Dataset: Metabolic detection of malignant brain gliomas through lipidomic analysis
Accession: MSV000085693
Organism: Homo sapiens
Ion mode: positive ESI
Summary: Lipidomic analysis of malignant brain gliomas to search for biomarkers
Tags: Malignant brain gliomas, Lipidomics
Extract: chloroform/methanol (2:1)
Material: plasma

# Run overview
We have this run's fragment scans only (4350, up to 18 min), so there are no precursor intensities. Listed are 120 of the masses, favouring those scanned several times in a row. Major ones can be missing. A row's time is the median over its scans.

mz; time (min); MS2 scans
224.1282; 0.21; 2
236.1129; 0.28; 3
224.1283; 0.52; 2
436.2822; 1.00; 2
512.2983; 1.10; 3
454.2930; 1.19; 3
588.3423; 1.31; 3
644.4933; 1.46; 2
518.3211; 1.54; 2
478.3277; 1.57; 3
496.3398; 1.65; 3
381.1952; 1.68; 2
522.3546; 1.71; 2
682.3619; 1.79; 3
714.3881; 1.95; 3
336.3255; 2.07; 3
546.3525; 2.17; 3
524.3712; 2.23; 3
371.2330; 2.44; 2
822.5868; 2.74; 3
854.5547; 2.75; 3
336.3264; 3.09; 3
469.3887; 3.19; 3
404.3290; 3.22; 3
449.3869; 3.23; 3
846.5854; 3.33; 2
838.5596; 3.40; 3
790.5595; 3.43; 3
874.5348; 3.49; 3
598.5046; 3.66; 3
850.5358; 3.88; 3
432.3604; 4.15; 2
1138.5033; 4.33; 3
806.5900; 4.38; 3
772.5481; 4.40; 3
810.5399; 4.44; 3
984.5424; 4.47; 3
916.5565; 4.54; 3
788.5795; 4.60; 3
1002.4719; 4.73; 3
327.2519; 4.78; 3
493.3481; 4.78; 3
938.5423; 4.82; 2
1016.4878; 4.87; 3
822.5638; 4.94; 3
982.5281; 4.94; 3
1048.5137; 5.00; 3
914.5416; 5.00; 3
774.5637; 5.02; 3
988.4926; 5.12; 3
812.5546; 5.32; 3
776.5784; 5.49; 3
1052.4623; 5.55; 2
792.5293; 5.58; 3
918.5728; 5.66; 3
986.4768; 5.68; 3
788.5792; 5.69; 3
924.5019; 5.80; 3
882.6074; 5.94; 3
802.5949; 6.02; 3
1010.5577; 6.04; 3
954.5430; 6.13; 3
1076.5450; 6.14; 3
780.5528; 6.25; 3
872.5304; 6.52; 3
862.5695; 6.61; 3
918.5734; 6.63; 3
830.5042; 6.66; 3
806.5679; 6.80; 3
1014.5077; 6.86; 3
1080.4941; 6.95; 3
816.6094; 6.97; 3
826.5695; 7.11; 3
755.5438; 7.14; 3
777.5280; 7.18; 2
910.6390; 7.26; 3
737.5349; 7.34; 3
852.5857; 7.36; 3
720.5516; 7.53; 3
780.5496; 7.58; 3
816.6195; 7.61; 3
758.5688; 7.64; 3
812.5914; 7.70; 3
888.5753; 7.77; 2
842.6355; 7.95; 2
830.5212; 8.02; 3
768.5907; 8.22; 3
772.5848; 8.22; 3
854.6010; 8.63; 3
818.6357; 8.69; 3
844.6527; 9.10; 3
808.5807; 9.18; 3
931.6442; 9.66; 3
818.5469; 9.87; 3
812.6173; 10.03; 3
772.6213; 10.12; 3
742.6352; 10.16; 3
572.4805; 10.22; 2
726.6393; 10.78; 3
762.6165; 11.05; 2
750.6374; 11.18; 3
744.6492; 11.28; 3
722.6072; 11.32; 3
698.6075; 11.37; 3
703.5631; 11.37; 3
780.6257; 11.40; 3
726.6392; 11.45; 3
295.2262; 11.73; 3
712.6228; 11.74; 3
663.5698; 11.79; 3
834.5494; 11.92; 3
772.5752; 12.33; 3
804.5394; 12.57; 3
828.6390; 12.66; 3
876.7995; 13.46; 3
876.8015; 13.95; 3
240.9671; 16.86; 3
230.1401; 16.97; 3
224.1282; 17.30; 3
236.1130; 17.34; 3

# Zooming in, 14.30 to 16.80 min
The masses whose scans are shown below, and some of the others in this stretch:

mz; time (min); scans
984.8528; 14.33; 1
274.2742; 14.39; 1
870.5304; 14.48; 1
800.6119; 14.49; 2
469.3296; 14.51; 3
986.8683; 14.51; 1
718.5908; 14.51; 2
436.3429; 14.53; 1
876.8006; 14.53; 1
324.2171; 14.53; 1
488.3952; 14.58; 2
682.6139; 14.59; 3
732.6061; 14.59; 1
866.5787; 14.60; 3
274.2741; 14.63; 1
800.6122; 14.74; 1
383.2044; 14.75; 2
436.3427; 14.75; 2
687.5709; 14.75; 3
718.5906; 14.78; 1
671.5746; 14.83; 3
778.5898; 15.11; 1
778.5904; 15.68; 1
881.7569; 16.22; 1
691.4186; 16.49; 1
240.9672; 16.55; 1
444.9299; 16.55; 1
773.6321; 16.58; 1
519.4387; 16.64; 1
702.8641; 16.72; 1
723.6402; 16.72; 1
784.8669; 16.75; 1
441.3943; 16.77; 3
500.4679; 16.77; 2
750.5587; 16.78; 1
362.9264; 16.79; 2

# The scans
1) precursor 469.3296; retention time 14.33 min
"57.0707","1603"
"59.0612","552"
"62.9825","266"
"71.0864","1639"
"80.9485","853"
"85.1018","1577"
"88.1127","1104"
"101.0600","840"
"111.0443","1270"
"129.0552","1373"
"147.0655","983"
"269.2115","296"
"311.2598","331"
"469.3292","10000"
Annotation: Tentative composition C28H46NaO4+. Another ion of the same compound would help confirm this.
Assigned peaks:
- m/z 469.3292 C28H46NaO4+ precursor
- m/z 311.2598 C19H35O3+
- m/z 147.0655 C6H11O4+
- m/z 129.0552 C6H9O3+
- m/z 111.0443 C6H7O2+
- m/z 101.0600 C5H9O2+
- m/z 85.1018 C6H13+
- m/z 71.0864 C5H11+
- m/z 57.0707 C4H9+

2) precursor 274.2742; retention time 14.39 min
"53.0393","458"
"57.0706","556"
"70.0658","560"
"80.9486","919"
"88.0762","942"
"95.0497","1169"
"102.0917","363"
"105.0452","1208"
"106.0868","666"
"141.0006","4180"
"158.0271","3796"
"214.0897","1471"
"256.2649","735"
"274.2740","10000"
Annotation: The ion is C16H36NO2+.

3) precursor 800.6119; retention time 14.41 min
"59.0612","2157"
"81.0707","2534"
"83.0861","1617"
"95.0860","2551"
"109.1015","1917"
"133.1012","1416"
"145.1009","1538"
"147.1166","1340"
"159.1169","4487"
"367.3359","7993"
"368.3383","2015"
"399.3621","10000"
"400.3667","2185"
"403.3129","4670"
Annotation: By mass alone: 109.1015 C8H13+, 95.0860 C7H11+, 83.0861 C6H11+, 81.0707 C6H9+, 59.0612 C2H7N2+. No confident formula. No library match.

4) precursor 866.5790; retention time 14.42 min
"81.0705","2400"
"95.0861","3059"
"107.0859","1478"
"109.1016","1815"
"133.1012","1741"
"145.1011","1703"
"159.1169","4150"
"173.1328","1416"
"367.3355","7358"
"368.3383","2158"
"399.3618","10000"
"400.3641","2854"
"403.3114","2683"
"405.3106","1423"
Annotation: By mass alone: 109.1016 C8H13+, 107.0859 C8H11+, 95.0861 C7H11+, 81.0705 C6H9+. No confident formula. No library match.

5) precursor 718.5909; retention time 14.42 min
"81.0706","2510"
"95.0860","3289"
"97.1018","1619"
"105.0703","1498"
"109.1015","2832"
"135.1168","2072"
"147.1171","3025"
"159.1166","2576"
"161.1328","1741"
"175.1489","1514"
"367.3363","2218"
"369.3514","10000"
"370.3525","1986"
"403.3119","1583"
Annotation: By mass alone: 161.1328 C12H17+, 147.1171 C11H15+, 109.1015 C8H13+, 105.0703 C8H9+, 97.1018 C7H13+, 95.0860 C7H11+, 81.0706 C6H9+. No confident formula. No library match.

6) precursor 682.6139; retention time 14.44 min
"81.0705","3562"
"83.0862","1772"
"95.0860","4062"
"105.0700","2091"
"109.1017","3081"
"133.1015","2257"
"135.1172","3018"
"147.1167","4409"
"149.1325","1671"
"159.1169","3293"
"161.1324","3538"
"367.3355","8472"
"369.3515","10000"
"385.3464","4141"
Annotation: Tentative composition C45H80NO3+.
Assigned peaks:
- m/z 385.3464 C27H45O+
- m/z 369.3515 C27H45+
- m/z 367.3355 C27H43+
- m/z 161.1324 C12H17+
- m/z 159.1169 C12H15+
- m/z 149.1325 C11H17+
- m/z 147.1167 C11H15+
- m/z 135.1172 C10H15+
- m/z 133.1015 C10H13+
- m/z 109.1017 C8H13+
- m/z 105.0700 C8H9+
- m/z 95.0860 C7H11+
- m/z 83.0862 C6H11+
- m/z 81.0705 C6H9+

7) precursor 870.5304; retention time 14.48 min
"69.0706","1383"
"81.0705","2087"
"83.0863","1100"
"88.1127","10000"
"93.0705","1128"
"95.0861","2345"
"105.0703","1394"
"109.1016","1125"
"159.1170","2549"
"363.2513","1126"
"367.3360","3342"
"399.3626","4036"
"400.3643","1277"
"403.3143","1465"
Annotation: By mass alone: 109.1016 C8H13+, 105.0703 C8H9+, 95.0861 C7H11+, 93.0705 C7H9+, 88.1127 C5H14N+, 83.0863 C6H11+, 81.0705 C6H9+, 69.0706 C5H9+. No confident formula. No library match.

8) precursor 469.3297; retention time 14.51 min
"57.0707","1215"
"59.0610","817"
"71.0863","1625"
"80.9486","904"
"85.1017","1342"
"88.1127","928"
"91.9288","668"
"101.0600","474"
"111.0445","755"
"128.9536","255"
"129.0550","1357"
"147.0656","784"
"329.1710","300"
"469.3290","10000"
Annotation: Tentative composition C28H46NaO4+. Another ion of the same compound would help confirm this.
Assigned peaks:
- m/z 469.3290 C28H46NaO4+ precursor
- m/z 329.1710 C18H26NaO4+
- m/z 147.0656 C6H11O4+
- m/z 129.0550 C6H9O3+
- m/z 111.0445 C6H7O2+
- m/z 101.0600 C5H9O2+
- m/z 85.1017 C6H13+
- m/z 71.0863 C5H11+
- m/z 57.0707 C4H9+

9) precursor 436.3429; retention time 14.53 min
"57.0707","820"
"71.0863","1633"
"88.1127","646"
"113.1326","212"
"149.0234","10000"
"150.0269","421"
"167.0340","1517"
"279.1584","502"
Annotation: Ion C26H46NO4+, likely [M+NH4]+ of C26H42O4; structure open.
Structure candidates for C26H42O4 [M+NH4]+, most likely first:
- Dinonyl phthalate, CCCCCCCCCOC(=O)c1ccccc1C(=O)OCCCCCCCCC, p=11%
- Octyl decyl phthalate, CCCCCCCCCCOC(=O)c1ccccc1C(=O)OCCCCCCCC, p=5%
- 1-O-heptyl 2-O-undecyl benzene-1,2-dicarboxylate, CCCCCCCCCCCOC(=O)c1ccccc1C(=O)OCCCCCCC, p=4%
- bis(2-ethylheptyl) benzene-1,2-dicarboxylate, CCCCCC(CC)COC(=O)c1ccccc1C(=O)OCC(CC)CCCCC, p=3%
- not listed, p=77%
Assigned peaks:
- m/z 279.1584 C16H23O4+
- m/z 167.0340 C8H7O4+
- m/z 149.0234 C8H5O3+
- m/z 71.0863 C5H11+
- m/z 57.0707 C4H9+

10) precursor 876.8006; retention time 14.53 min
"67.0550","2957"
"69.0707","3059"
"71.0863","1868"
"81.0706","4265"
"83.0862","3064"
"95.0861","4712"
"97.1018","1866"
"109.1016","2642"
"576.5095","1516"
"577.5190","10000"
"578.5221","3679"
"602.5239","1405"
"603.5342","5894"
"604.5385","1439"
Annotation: The ion is C55H106NO6+.
Assigned peaks:
- m/z 603.5342 C39H71O4+
- m/z 577.5190 C37H69O4+
- m/z 109.1016 C8H13+
- m/z 97.1018 C7H13+
- m/z 95.0861 C7H11+
- m/z 83.0862 C6H11+
- m/z 81.0706 C6H9+
- m/z 71.0863 C5H11+
- m/z 69.0707 C5H9+
- m/z 67.0550 C5H7+

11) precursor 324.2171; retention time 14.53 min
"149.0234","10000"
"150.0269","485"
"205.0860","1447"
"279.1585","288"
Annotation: [M+NH4]+ of C18H26O4; a weak lead is 2-O-(3-methylbutyl) 1-O-pentyl benzene-1,2-dicarboxylate, CCCCCOC(=O)c1ccccc1C(=O)OCCC(C)C or something close to it.
Assigned peaks:
- m/z 149.0234 C8H5O3+

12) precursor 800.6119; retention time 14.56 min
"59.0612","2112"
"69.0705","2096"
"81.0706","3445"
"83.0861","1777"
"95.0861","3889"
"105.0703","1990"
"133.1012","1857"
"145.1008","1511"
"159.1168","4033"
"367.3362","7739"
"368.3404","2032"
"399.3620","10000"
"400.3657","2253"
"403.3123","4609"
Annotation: By mass alone: 105.0703 C8H9+, 95.0861 C7H11+, 83.0861 C6H11+, 81.0706 C6H9+, 69.0705 C5H9+, 59.0612 C2H7N2+. No confident formula. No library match.

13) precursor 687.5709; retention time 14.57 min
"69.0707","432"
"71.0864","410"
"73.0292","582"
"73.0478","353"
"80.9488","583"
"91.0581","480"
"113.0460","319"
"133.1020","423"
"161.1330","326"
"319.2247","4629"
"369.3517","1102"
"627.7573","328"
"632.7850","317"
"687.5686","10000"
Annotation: Likely the lipid CE 18:2;O (C45H76O3, [M+Na]+).
Assigned peaks:
- m/z 687.5686 C45H76NaO3+ precursor
- m/z 319.2247 C18H32NaO3+
- m/z 161.1330 C12H17+
- m/z 133.1020 C10H13+
- m/z 73.0292 C3H5O2+
- m/z 71.0864 C5H11+
- m/z 69.0707 C5H9+

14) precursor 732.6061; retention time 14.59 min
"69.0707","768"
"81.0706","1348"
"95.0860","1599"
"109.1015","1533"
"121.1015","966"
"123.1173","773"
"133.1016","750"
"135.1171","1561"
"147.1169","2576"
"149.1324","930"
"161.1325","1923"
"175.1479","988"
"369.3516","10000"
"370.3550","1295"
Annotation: By mass alone: 135.1171 C10H15+, 133.1016 C10H13+, 123.1173 C9H15+, 121.1015 C9H13+, 109.1015 C8H13+, 95.0860 C7H11+, 81.0706 C6H9+, 69.0707 C5H9+. No confident formula. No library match.

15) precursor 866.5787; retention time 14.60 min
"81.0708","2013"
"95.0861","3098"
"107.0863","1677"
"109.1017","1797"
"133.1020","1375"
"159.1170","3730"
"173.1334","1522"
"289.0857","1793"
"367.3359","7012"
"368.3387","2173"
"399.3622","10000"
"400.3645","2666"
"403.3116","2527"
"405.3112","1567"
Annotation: By mass alone: 173.1334 C13H17+, 133.1020 C10H13+, 109.1017 C8H13+, 107.0863 C8H11+, 95.0861 C7H11+, 81.0708 C6H9+. No confident formula. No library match.

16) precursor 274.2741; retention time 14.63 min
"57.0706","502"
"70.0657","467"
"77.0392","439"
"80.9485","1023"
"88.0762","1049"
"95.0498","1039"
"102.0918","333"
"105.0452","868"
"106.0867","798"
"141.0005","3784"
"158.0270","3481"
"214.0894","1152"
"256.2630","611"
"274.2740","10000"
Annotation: The ion is C16H36NO2+.

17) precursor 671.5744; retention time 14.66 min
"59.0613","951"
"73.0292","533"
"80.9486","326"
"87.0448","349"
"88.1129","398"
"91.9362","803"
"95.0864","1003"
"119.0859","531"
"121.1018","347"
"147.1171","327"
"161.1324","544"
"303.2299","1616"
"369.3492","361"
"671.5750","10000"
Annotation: Ion C45H76NaO2+, likely [M+Na]+ of C45H76O2; structure open. This scan alone may not settle the call.
Assigned peaks:
- m/z 671.5750 C45H76NaO2+ precursor
- m/z 303.2299 C18H32NaO2+
- m/z 161.1324 C12H17+
- m/z 147.1171 C11H15+
- m/z 121.1018 C9H13+
- m/z 119.0859 C9H11+
- m/z 95.0864 C7H11+
- m/z 87.0448 C4H7O2+
- m/z 73.0292 C3H5O2+

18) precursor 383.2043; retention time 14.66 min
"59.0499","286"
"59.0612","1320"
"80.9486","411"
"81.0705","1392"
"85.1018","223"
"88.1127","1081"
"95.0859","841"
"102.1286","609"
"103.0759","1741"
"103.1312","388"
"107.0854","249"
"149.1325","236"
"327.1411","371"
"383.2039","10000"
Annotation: Tentatively Tributyl citrate, CCCCOC(=O)CC(O)(CC(=O)OCCCC)C(=O)OCCCC (C18H32O7, [M+Na]+).
Structure candidates for C18H32O7 [M+Na]+, most likely first:
- Tributyl citrate, CCCCOC(=O)CC(O)(CC(=O)OCCCC)C(=O)OCCCC, p=69%
- not listed, p=31%
Assigned peaks:
- m/z 383.2039 C18H32NaO7+ precursor
- m/z 327.1411 C14H24NaO7+ loss of C4H8
- m/z 149.1325 C11H17+
- m/z 107.0854 C8H11+
- m/z 103.0759 C5H11O2+
- m/z 95.0859 C7H11+
- m/z 85.1018 C6H13+
- m/z 81.0705 C6H9+
- m/z 59.0499 C3H7O+

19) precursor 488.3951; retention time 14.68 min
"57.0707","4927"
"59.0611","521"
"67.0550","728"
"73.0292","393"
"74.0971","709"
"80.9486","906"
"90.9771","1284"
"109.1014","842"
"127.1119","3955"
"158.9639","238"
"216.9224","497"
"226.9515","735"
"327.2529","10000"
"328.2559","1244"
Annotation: Tentative composition C27H54NO6+.
Assigned peaks:
- m/z 327.2529 C19H35O4+
- m/z 127.1119 C8H15O+
- m/z 109.1014 C8H13+
- m/z 67.0550 C5H7+
- m/z 57.0707 C4H9+

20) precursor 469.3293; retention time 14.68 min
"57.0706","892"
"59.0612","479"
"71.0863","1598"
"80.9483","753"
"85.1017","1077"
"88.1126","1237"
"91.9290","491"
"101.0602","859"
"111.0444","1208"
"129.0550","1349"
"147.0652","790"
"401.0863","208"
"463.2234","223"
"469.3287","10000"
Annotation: Tentative composition C28H46NaO4+. Another ion of the same compound would help confirm this.
Assigned peaks:
- m/z 469.3287 C28H46NaO4+ precursor
- m/z 147.0652 C6H11O4+
- m/z 129.0550 C6H9O3+
- m/z 111.0444 C6H7O2+
- m/z 101.0602 C5H9O2+
- m/z 85.1017 C6H13+
- m/z 71.0863 C5H11+
- m/z 57.0706 C4H9+

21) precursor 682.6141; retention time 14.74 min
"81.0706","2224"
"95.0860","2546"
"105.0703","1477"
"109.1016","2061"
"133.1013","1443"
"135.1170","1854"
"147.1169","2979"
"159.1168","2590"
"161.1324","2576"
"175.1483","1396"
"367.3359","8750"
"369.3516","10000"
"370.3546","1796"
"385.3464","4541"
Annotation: Ion C45H80NO3+, likely [M+NH4]+ of C45H76O3; structure open. Class: Steroids and steroid derivatives.
Assigned peaks:
- m/z 385.3464 C27H45O+
- m/z 369.3516 C27H45+
- m/z 367.3359 C27H43+
- m/z 175.1483 C13H19+
- m/z 161.1324 C12H17+
- m/z 159.1168 C12H15+
- m/z 147.1169 C11H15+
- m/z 135.1170 C10H15+
- m/z 133.1013 C10H13+
- m/z 109.1016 C8H13+
- m/z 105.0703 C8H9+
- m/z 95.0860 C7H11+
- m/z 81.0706 C6H9+

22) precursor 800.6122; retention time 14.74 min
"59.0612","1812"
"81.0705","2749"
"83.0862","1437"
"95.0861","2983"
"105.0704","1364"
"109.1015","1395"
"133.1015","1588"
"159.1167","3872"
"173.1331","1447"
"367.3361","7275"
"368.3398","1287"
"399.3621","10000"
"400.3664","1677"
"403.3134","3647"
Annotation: By mass alone: 173.1331 C13H17+, 133.1015 C10H13+, 109.1015 C8H13+, 105.0704 C8H9+, 95.0861 C7H11+, 83.0862 C6H11+, 81.0705 C6H9+, 59.0612 C2H7N2+. No confident formula. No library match.

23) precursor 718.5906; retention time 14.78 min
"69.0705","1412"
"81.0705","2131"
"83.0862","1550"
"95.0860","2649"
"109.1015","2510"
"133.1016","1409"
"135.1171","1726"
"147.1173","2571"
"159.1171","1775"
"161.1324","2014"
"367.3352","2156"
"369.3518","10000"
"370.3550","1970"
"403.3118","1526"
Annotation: By mass alone: 147.1173 C11H15+, 135.1171 C10H15+, 133.1016 C10H13+, 109.1015 C8H13+, 95.0860 C7H11+, 83.0862 C6H11+, 81.0705 C6H9+, 69.0705 C5H9+. No confident formula. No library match.

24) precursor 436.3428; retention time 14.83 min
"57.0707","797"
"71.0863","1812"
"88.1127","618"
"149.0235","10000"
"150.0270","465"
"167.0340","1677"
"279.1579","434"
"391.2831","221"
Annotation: Ion C26H46NO4+, likely [M+NH4]+ of C26H42O4; structure open.
Structure candidates for C26H42O4 [M+NH4]+, most likely first:
- Dinonyl phthalate, CCCCCCCCCOC(=O)c1ccccc1C(=O)OCCCCCCCCC, p=11%
- Octyl decyl phthalate, CCCCCCCCCCOC(=O)c1ccccc1C(=O)OCCCCCCCC, p=5%
- 1-O-heptyl 2-O-undecyl benzene-1,2-dicarboxylate, CCCCCCCCCCCOC(=O)c1ccccc1C(=O)OCCCCCCC, p=4%
- bis(2-ethylheptyl) benzene-1,2-dicarboxylate, CCCCCC(CC)COC(=O)c1ccccc1C(=O)OCC(CC)CCCCC, p=3%
- not listed, p=77%
Assigned peaks:
- m/z 279.1579 C16H23O4+
- m/z 167.0340 C8H7O4+
- m/z 149.0235 C8H5O3+
- m/z 71.0863 C5H11+
- m/z 57.0707 C4H9+

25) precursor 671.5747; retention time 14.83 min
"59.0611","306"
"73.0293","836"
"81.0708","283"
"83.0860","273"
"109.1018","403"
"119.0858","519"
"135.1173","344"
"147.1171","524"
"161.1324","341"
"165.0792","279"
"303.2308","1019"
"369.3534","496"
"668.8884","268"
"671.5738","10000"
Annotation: Tentatively the lipid CE 18:2 (C45H76O2, [M+Na]+).
Assigned peaks:
- m/z 671.5738 C45H76NaO2+ precursor
- m/z 161.1324 C12H17+
- m/z 147.1171 C11H15+
- m/z 135.1173 C10H15+
- m/z 119.0858 C9H11+
- m/z 109.1018 C8H13+
- m/z 83.0860 C6H11+
- m/z 81.0708 C6H9+
- m/z 73.0293 C3H5O2+

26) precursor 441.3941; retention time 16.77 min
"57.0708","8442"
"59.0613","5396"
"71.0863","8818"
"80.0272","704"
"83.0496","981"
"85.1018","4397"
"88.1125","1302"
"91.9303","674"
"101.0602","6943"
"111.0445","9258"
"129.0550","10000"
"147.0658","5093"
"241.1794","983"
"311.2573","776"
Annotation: Ion C27H53O4+, likely [M+H]+ of C27H52O4; structure open.
Structure candidates for C27H52O4 [M+H]+, most likely first:
- CCCCCCCCCCCCCOC(=O)CCCCC(=O)OCCCCCCCC (in silico), p=14%
- not listed, p=86%
Assigned peaks:
- m/z 311.2573 C19H35O3+
- m/z 241.1794 C14H25O3+
- m/z 147.0658 C6H11O4+
- m/z 129.0550 C6H9O3+
- m/z 111.0445 C6H7O2+
- m/z 101.0602 C5H9O2+
- m/z 85.1018 C6H13+
- m/z 83.0496 C5H7O+
- m/z 71.0863 C5H11+
- m/z 57.0708 C4H9+

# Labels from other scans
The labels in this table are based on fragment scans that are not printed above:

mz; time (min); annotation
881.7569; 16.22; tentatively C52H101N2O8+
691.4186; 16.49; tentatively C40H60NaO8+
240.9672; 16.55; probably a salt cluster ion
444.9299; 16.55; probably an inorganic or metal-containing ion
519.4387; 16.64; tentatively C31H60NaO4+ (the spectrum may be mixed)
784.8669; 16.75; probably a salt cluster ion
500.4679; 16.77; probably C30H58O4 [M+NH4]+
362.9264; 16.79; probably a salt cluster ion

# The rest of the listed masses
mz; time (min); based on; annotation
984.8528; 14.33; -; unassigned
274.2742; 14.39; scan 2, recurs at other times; probably C16H36NO2+ (perhaps background, or a peak's tail)
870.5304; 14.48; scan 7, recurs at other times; unassigned (perhaps background, or a peak's tail)
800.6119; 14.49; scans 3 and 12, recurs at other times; unassigned (perhaps background, or a peak's tail)
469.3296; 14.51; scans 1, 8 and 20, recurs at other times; tentatively C28H46NaO4+ (perhaps background, or a peak's tail)
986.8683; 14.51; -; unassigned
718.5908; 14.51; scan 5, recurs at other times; unassigned (perhaps background, or a peak's tail)
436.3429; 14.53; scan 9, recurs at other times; probably C26H42O4 [M+NH4]+ (perhaps background, or a peak's tail)
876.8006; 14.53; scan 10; C55H106NO6+
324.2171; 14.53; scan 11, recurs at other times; tentatively 2-O-(3-methylbutyl) 1-O-pentyl benzene-1,2-dicarboxylate or an isomer, C18H26O4 [M+NH4]+, usually a lab contaminant (perhaps background, or a peak's tail)
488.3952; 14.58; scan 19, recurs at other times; tentatively C27H54NO6+ (perhaps background, or a peak's tail)
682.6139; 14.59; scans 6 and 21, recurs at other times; probably C45H76O3 [M+NH4]+ (perhaps background, or a peak's tail)
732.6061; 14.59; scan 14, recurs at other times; unassigned (perhaps background, or a peak's tail)
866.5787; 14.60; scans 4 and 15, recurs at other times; unassigned (perhaps background, or a peak's tail)
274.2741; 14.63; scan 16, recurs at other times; probably C16H36NO2+ (perhaps background, or a peak's tail)
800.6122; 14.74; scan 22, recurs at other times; unassigned (perhaps background, or a peak's tail)
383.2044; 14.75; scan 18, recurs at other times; tentatively Tributyl citrate, C18H32O7 [M+Na]+, usually a lab contaminant (perhaps background, or a peak's tail)
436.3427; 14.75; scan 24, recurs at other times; probably C26H42O4 [M+NH4]+ (perhaps background, or a peak's tail)
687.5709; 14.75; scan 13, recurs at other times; likely CE 18:2;O, C45H76O3 [M+Na]+ (perhaps background, or a peak's tail)
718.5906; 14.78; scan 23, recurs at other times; unassigned (perhaps background, or a peak's tail)
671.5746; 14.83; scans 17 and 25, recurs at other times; tentatively CE 18:2, C45H76O2 [M+Na]+ (perhaps background, or a peak's tail)
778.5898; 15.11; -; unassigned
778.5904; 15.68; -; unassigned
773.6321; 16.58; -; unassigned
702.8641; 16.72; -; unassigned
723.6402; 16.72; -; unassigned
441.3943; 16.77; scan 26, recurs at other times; probably C27H52O4 [M+H]+ (perhaps background, or a peak's tail)
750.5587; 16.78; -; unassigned